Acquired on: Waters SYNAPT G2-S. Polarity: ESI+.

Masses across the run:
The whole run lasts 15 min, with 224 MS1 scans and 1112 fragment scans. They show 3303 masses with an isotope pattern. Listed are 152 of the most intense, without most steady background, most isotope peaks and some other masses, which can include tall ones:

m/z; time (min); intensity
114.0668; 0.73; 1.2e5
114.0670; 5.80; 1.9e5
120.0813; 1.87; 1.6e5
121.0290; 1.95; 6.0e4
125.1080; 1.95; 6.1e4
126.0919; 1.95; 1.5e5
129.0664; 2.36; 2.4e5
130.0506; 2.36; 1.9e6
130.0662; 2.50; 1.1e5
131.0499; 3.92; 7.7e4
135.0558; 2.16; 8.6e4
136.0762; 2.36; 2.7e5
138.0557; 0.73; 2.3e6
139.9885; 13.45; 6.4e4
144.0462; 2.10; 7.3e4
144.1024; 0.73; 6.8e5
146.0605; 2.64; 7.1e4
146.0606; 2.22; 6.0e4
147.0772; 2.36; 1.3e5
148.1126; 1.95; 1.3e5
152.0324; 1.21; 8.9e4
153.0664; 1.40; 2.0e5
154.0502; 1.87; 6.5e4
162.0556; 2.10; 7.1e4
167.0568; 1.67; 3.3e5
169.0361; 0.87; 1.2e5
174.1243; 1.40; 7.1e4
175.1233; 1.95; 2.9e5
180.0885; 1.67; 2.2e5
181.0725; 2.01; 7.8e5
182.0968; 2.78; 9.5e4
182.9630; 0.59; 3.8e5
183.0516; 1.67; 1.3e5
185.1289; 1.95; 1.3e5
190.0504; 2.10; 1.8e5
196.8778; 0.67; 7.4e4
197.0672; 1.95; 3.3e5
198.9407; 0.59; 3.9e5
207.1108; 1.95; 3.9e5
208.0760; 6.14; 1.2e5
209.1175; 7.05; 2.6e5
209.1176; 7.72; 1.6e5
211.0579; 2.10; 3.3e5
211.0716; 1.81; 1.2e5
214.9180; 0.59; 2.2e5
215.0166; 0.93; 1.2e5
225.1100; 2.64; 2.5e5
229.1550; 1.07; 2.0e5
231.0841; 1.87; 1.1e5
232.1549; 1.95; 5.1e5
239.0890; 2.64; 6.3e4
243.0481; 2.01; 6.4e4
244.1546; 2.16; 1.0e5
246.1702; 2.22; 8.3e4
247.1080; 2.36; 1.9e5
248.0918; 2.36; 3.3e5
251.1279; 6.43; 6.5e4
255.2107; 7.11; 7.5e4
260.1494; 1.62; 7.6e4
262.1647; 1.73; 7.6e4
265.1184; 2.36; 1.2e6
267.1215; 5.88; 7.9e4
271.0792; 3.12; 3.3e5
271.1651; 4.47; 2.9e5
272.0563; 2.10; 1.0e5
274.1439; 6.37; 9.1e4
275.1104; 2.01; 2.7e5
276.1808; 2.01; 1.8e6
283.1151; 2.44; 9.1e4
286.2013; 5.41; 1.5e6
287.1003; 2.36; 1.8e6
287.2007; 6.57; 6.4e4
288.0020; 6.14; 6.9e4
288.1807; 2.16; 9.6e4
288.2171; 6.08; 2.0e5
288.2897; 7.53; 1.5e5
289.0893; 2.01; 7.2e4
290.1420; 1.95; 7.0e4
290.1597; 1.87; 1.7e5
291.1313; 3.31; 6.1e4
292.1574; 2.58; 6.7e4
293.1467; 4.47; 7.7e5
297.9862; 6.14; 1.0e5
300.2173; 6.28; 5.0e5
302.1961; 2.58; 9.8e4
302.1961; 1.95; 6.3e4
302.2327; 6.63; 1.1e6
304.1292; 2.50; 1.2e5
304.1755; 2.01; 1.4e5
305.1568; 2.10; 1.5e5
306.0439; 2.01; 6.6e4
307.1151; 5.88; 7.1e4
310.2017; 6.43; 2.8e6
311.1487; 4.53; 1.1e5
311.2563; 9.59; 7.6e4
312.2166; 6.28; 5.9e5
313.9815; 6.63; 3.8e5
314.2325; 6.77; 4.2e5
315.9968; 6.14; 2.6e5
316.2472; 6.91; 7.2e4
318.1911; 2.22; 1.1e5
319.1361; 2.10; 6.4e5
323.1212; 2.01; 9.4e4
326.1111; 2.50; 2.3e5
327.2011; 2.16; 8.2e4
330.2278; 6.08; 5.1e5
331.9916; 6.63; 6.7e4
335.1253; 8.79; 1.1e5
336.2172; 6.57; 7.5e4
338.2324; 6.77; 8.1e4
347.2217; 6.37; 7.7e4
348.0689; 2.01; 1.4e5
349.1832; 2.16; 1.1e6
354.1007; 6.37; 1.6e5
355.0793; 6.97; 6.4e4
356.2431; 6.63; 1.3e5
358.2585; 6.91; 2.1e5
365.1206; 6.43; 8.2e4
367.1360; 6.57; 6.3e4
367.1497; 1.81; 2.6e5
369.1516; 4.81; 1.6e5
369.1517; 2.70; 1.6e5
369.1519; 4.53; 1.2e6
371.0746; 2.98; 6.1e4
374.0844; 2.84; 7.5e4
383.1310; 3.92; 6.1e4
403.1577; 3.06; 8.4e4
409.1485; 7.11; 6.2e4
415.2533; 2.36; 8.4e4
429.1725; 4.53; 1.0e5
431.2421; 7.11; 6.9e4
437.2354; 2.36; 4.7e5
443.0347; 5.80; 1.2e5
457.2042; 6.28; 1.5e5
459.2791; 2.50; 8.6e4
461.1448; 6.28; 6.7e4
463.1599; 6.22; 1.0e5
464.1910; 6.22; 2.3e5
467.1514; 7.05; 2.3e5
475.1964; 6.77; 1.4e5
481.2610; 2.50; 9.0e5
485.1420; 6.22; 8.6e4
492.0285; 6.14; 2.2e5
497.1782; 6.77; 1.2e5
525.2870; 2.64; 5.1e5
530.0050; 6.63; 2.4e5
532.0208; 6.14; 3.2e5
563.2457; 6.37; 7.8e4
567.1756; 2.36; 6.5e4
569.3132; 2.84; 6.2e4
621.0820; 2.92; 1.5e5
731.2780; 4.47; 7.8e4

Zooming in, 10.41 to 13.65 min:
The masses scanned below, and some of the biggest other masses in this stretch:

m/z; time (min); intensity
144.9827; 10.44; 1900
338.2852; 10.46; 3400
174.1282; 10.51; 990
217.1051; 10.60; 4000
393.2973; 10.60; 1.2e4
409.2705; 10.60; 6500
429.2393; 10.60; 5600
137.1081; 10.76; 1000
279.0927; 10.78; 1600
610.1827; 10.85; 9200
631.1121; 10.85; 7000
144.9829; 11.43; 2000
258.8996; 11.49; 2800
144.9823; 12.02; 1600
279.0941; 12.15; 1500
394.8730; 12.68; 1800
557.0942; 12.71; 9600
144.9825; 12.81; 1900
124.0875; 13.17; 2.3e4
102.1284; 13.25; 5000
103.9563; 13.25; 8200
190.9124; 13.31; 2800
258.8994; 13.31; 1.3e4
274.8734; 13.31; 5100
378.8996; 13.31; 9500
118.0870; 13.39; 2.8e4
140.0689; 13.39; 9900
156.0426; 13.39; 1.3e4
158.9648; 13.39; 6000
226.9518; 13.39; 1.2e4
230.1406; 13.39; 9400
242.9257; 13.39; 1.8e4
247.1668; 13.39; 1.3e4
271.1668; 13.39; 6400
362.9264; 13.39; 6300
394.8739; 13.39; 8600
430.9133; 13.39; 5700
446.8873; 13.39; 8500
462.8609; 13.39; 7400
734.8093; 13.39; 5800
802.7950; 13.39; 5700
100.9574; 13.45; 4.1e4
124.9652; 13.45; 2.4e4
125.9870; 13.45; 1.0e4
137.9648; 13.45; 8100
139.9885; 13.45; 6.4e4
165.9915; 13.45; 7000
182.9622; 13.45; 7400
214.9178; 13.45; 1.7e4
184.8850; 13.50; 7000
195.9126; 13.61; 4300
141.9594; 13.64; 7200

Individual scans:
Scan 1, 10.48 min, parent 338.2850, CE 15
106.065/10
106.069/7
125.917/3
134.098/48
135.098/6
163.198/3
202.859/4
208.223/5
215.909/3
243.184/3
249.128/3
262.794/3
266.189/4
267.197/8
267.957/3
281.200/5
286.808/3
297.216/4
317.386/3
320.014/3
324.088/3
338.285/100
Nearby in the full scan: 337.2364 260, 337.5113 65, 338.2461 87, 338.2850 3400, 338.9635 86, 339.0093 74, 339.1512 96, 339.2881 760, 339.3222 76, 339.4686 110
Tentative composition C24H36N+. This scan alone may not settle the call.
Fragment ions:
106.065 C7H8N+
134.098 C9H12N+
266.189 C19H24N+ (loss of C5H12)
338.285 C24H36N+ precursor
Chance of each structure for C24H35N [M+H]+:
4-butyl-N-[4-(2,4,4-trimethylpentan-2-yl)phenyl]aniline, CCCCc1ccc(Nc2ccc(C(C)(C)CC(C)(C)C)cc2)cc1, p=0.23
none of these, p=0.77

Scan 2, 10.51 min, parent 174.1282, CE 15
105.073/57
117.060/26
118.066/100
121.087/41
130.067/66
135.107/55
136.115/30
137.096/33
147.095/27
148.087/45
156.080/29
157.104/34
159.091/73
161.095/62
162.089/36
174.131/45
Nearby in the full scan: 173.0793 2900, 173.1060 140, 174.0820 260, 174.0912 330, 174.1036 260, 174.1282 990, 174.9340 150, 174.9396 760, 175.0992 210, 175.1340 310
Tentative composition C12H16N+. This scan alone may not settle the call. Some main peaks are unassigned, so the spectrum may be mixed. The spectrum may be mixed.

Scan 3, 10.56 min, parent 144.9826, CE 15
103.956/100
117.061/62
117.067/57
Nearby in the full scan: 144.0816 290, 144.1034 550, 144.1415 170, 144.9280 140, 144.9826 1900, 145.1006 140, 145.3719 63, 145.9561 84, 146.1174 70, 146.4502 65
Tentative composition C5H2N2NaS+. This scan alone may not settle the call. Some main peaks are unassigned, so the spectrum may be mixed.

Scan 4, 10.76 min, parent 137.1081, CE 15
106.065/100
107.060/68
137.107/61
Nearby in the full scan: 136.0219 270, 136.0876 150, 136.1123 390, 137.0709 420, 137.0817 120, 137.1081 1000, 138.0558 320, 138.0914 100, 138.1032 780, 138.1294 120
Likely formula C8H12N2 ([M+H]+, ion C8H13N2+). This scan alone may not settle the call. The spectrum may be mixed.
Fragment ions:
106.065 C7H8N+ (loss of CH5N)
107.060 C6H7N2+ (loss of C2H6)
137.107 C8H13N2+ precursor
Chance of each structure:
5-ethyl-2-methylpyridin-1-ium-1-amine, CCc1ccc(C)[n+](N)c1 as [M]+, p=0.12
1-ethyl-1-phenylhydrazine, CCN(N)c1ccccc1 as [M+H]+, p=0.05
[(1Z,3Z)-3-cycloprop-2-en-1-ylpenta-1,3-dienyl]hydrazine, CC=C(C=CNN)C1C=C1 as [M+H]+, p=0.03
none of these, p=0.80

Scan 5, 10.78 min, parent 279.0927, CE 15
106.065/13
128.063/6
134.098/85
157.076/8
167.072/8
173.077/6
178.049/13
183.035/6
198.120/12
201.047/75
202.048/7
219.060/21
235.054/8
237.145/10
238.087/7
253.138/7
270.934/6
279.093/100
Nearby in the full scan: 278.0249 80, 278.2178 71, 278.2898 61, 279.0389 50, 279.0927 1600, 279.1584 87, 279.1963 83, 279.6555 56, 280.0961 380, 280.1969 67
Tentative composition C18H16OP+.

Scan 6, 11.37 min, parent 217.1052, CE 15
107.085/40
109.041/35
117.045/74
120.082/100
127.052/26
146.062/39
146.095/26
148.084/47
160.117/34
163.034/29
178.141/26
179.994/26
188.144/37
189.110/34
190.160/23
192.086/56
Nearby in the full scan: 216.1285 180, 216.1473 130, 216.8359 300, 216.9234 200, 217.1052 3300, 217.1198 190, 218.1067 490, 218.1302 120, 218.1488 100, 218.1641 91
Mass differences fit CO to 189.110. By mass alone: 107.085 C8H11+.

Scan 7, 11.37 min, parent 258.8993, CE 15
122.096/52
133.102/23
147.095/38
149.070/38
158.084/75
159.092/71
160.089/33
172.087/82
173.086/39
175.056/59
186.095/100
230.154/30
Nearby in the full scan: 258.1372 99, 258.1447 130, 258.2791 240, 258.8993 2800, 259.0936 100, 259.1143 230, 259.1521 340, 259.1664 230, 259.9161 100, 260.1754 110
No confident match or formula.

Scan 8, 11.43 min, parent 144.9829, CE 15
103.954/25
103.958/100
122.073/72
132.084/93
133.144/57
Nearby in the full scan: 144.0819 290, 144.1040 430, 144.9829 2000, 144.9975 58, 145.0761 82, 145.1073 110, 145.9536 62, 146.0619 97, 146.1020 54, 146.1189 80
Tentative composition C5H2N2NaS+. This scan alone may not settle the call. Some main peaks are unassigned, so the spectrum may be mixed.

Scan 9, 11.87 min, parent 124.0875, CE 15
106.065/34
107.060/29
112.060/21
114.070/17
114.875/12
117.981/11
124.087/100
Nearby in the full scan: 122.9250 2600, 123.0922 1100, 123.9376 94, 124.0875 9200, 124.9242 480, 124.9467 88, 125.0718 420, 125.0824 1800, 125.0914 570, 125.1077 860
Ion formula C6H10N3+; adduct and structure open. This scan alone may not settle the call.

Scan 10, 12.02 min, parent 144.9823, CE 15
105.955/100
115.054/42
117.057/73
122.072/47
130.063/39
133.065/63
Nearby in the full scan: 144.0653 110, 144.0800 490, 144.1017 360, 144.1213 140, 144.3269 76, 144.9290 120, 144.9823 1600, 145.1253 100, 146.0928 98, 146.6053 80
Tentative composition C5H2N2NaS+. This scan alone may not settle the call. Some main peaks are unassigned, so the spectrum may be mixed.

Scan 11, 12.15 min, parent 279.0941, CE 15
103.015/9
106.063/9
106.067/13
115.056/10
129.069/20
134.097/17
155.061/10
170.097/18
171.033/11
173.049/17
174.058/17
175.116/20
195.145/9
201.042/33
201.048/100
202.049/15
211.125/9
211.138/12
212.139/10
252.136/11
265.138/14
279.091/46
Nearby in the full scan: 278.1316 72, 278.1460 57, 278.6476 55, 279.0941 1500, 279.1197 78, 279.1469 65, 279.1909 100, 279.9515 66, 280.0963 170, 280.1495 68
Ion formula C18H16OP+; adduct and structure open. This scan alone may not settle the call.

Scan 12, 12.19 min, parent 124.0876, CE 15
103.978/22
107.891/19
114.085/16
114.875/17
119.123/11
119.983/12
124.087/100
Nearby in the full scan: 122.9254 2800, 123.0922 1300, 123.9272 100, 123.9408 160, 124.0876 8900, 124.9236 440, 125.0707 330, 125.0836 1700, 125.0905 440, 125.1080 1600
Tentative composition C6H10N3+. This scan alone may not settle the call.

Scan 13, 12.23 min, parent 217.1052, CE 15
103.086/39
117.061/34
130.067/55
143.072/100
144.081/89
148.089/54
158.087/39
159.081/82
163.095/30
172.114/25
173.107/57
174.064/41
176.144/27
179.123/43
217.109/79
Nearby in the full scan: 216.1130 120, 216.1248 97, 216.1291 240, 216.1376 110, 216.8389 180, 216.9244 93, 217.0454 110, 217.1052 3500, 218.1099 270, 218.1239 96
No confident match or formula.

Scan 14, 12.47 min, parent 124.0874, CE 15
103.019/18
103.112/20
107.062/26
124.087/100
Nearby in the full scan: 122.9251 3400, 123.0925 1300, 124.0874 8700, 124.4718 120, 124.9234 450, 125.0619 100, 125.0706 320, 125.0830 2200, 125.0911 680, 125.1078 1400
Tentative composition C6H10N3+. This scan alone may not settle the call.

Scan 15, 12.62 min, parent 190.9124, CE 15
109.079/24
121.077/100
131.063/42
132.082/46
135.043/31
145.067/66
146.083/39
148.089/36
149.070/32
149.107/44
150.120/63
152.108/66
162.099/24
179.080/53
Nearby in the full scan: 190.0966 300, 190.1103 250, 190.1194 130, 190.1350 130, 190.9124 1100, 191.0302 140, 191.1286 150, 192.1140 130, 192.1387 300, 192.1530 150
No confident match or formula. The spectrum may be mixed.

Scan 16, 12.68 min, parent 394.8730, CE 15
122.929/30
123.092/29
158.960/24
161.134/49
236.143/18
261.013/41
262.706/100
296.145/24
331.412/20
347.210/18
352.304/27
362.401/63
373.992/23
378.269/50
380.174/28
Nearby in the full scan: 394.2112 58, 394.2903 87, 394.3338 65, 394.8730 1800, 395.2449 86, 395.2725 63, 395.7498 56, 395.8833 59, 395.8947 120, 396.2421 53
By mass alone: 161.134 C12H17+, 123.092 C7H11N2+.

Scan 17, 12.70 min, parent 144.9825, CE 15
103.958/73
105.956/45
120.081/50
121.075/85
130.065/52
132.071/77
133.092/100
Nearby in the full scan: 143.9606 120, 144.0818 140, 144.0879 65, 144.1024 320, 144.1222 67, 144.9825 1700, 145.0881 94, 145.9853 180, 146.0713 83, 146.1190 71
Tentative composition C5H2N2NaS+. This scan alone may not settle the call. Some main peaks are unassigned, so the spectrum may be mixed.

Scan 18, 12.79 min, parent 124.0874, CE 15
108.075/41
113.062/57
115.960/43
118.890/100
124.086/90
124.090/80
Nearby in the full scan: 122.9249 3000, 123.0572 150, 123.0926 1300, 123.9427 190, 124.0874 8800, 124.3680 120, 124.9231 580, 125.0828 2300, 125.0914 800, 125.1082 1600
Ion formula C6H10N3+; adduct and structure open. This scan alone may not settle the call. Some main peaks are unassigned, so the spectrum may be mixed.

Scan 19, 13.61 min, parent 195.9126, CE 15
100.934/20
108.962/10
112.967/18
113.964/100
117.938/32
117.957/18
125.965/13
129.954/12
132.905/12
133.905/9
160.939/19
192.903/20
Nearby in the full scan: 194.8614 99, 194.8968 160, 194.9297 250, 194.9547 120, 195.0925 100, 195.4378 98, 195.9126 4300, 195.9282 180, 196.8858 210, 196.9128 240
Reads as inorganic or metal-containing ion. This scan alone may not settle the call.

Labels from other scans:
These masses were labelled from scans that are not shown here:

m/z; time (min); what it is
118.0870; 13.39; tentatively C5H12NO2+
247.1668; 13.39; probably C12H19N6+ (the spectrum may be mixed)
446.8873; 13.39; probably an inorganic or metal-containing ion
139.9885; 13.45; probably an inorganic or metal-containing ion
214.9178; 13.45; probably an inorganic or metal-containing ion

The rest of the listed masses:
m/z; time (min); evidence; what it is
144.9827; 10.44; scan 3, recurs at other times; tentatively C5H2N2NaS+ (the spectrum may be mixed) (perhaps background, or a peak's tail)
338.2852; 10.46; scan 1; tentatively C24H36N+
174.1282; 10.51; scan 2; tentatively C12H16N+ (the spectrum may be mixed)
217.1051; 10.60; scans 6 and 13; unknown
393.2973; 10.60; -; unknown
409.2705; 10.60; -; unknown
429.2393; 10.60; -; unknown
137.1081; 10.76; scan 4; probably C8H12N2 [M+H]+ (the spectrum may be mixed)
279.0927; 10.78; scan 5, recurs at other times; tentatively C18H16OP+ (perhaps background, or a peak's tail)
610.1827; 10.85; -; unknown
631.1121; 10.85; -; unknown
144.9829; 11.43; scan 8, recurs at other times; tentatively C5H2N2NaS+ (the spectrum may be mixed) (perhaps background, or a peak's tail)
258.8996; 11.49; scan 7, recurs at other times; unknown (perhaps background, or a peak's tail)
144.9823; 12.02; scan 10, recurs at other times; tentatively C5H2N2NaS+ (the spectrum may be mixed) (perhaps background, or a peak's tail)
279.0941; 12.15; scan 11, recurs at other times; probably C18H16OP+ (perhaps background, or a peak's tail)
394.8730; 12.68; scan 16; unknown
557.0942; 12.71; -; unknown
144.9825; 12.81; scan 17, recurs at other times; tentatively C5H2N2NaS+ (the spectrum may be mixed) (perhaps background, or a peak's tail)
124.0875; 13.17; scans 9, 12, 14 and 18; probably C6H10N3+
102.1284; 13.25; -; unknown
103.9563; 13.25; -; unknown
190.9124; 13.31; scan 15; unknown
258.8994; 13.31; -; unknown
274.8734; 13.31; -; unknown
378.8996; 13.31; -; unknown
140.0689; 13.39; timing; probably [M+Na]+ of the molecule that gives 118.0870 (tentatively C5H11NO2)
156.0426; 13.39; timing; probably [M+K]+ of the molecule that gives 118.0870 (tentatively C5H11NO2)
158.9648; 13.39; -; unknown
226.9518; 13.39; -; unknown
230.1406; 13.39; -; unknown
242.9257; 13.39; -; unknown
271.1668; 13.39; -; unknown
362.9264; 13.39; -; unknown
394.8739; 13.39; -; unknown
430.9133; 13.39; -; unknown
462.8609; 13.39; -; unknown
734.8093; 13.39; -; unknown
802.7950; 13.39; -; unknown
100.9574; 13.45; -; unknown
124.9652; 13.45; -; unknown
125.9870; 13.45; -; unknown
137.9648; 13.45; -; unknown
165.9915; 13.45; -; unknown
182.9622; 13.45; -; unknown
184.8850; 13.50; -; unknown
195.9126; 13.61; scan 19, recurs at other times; probably an inorganic or metal-containing ion (perhaps background, or a peak's tail)
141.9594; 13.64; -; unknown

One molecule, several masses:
- At 13.39 min, 3 masses probably come from one molecule, C5H11NO2: 118.0870 [M+H]+, 140.0689 [M+Na]+ and 156.0426 [M+K]+.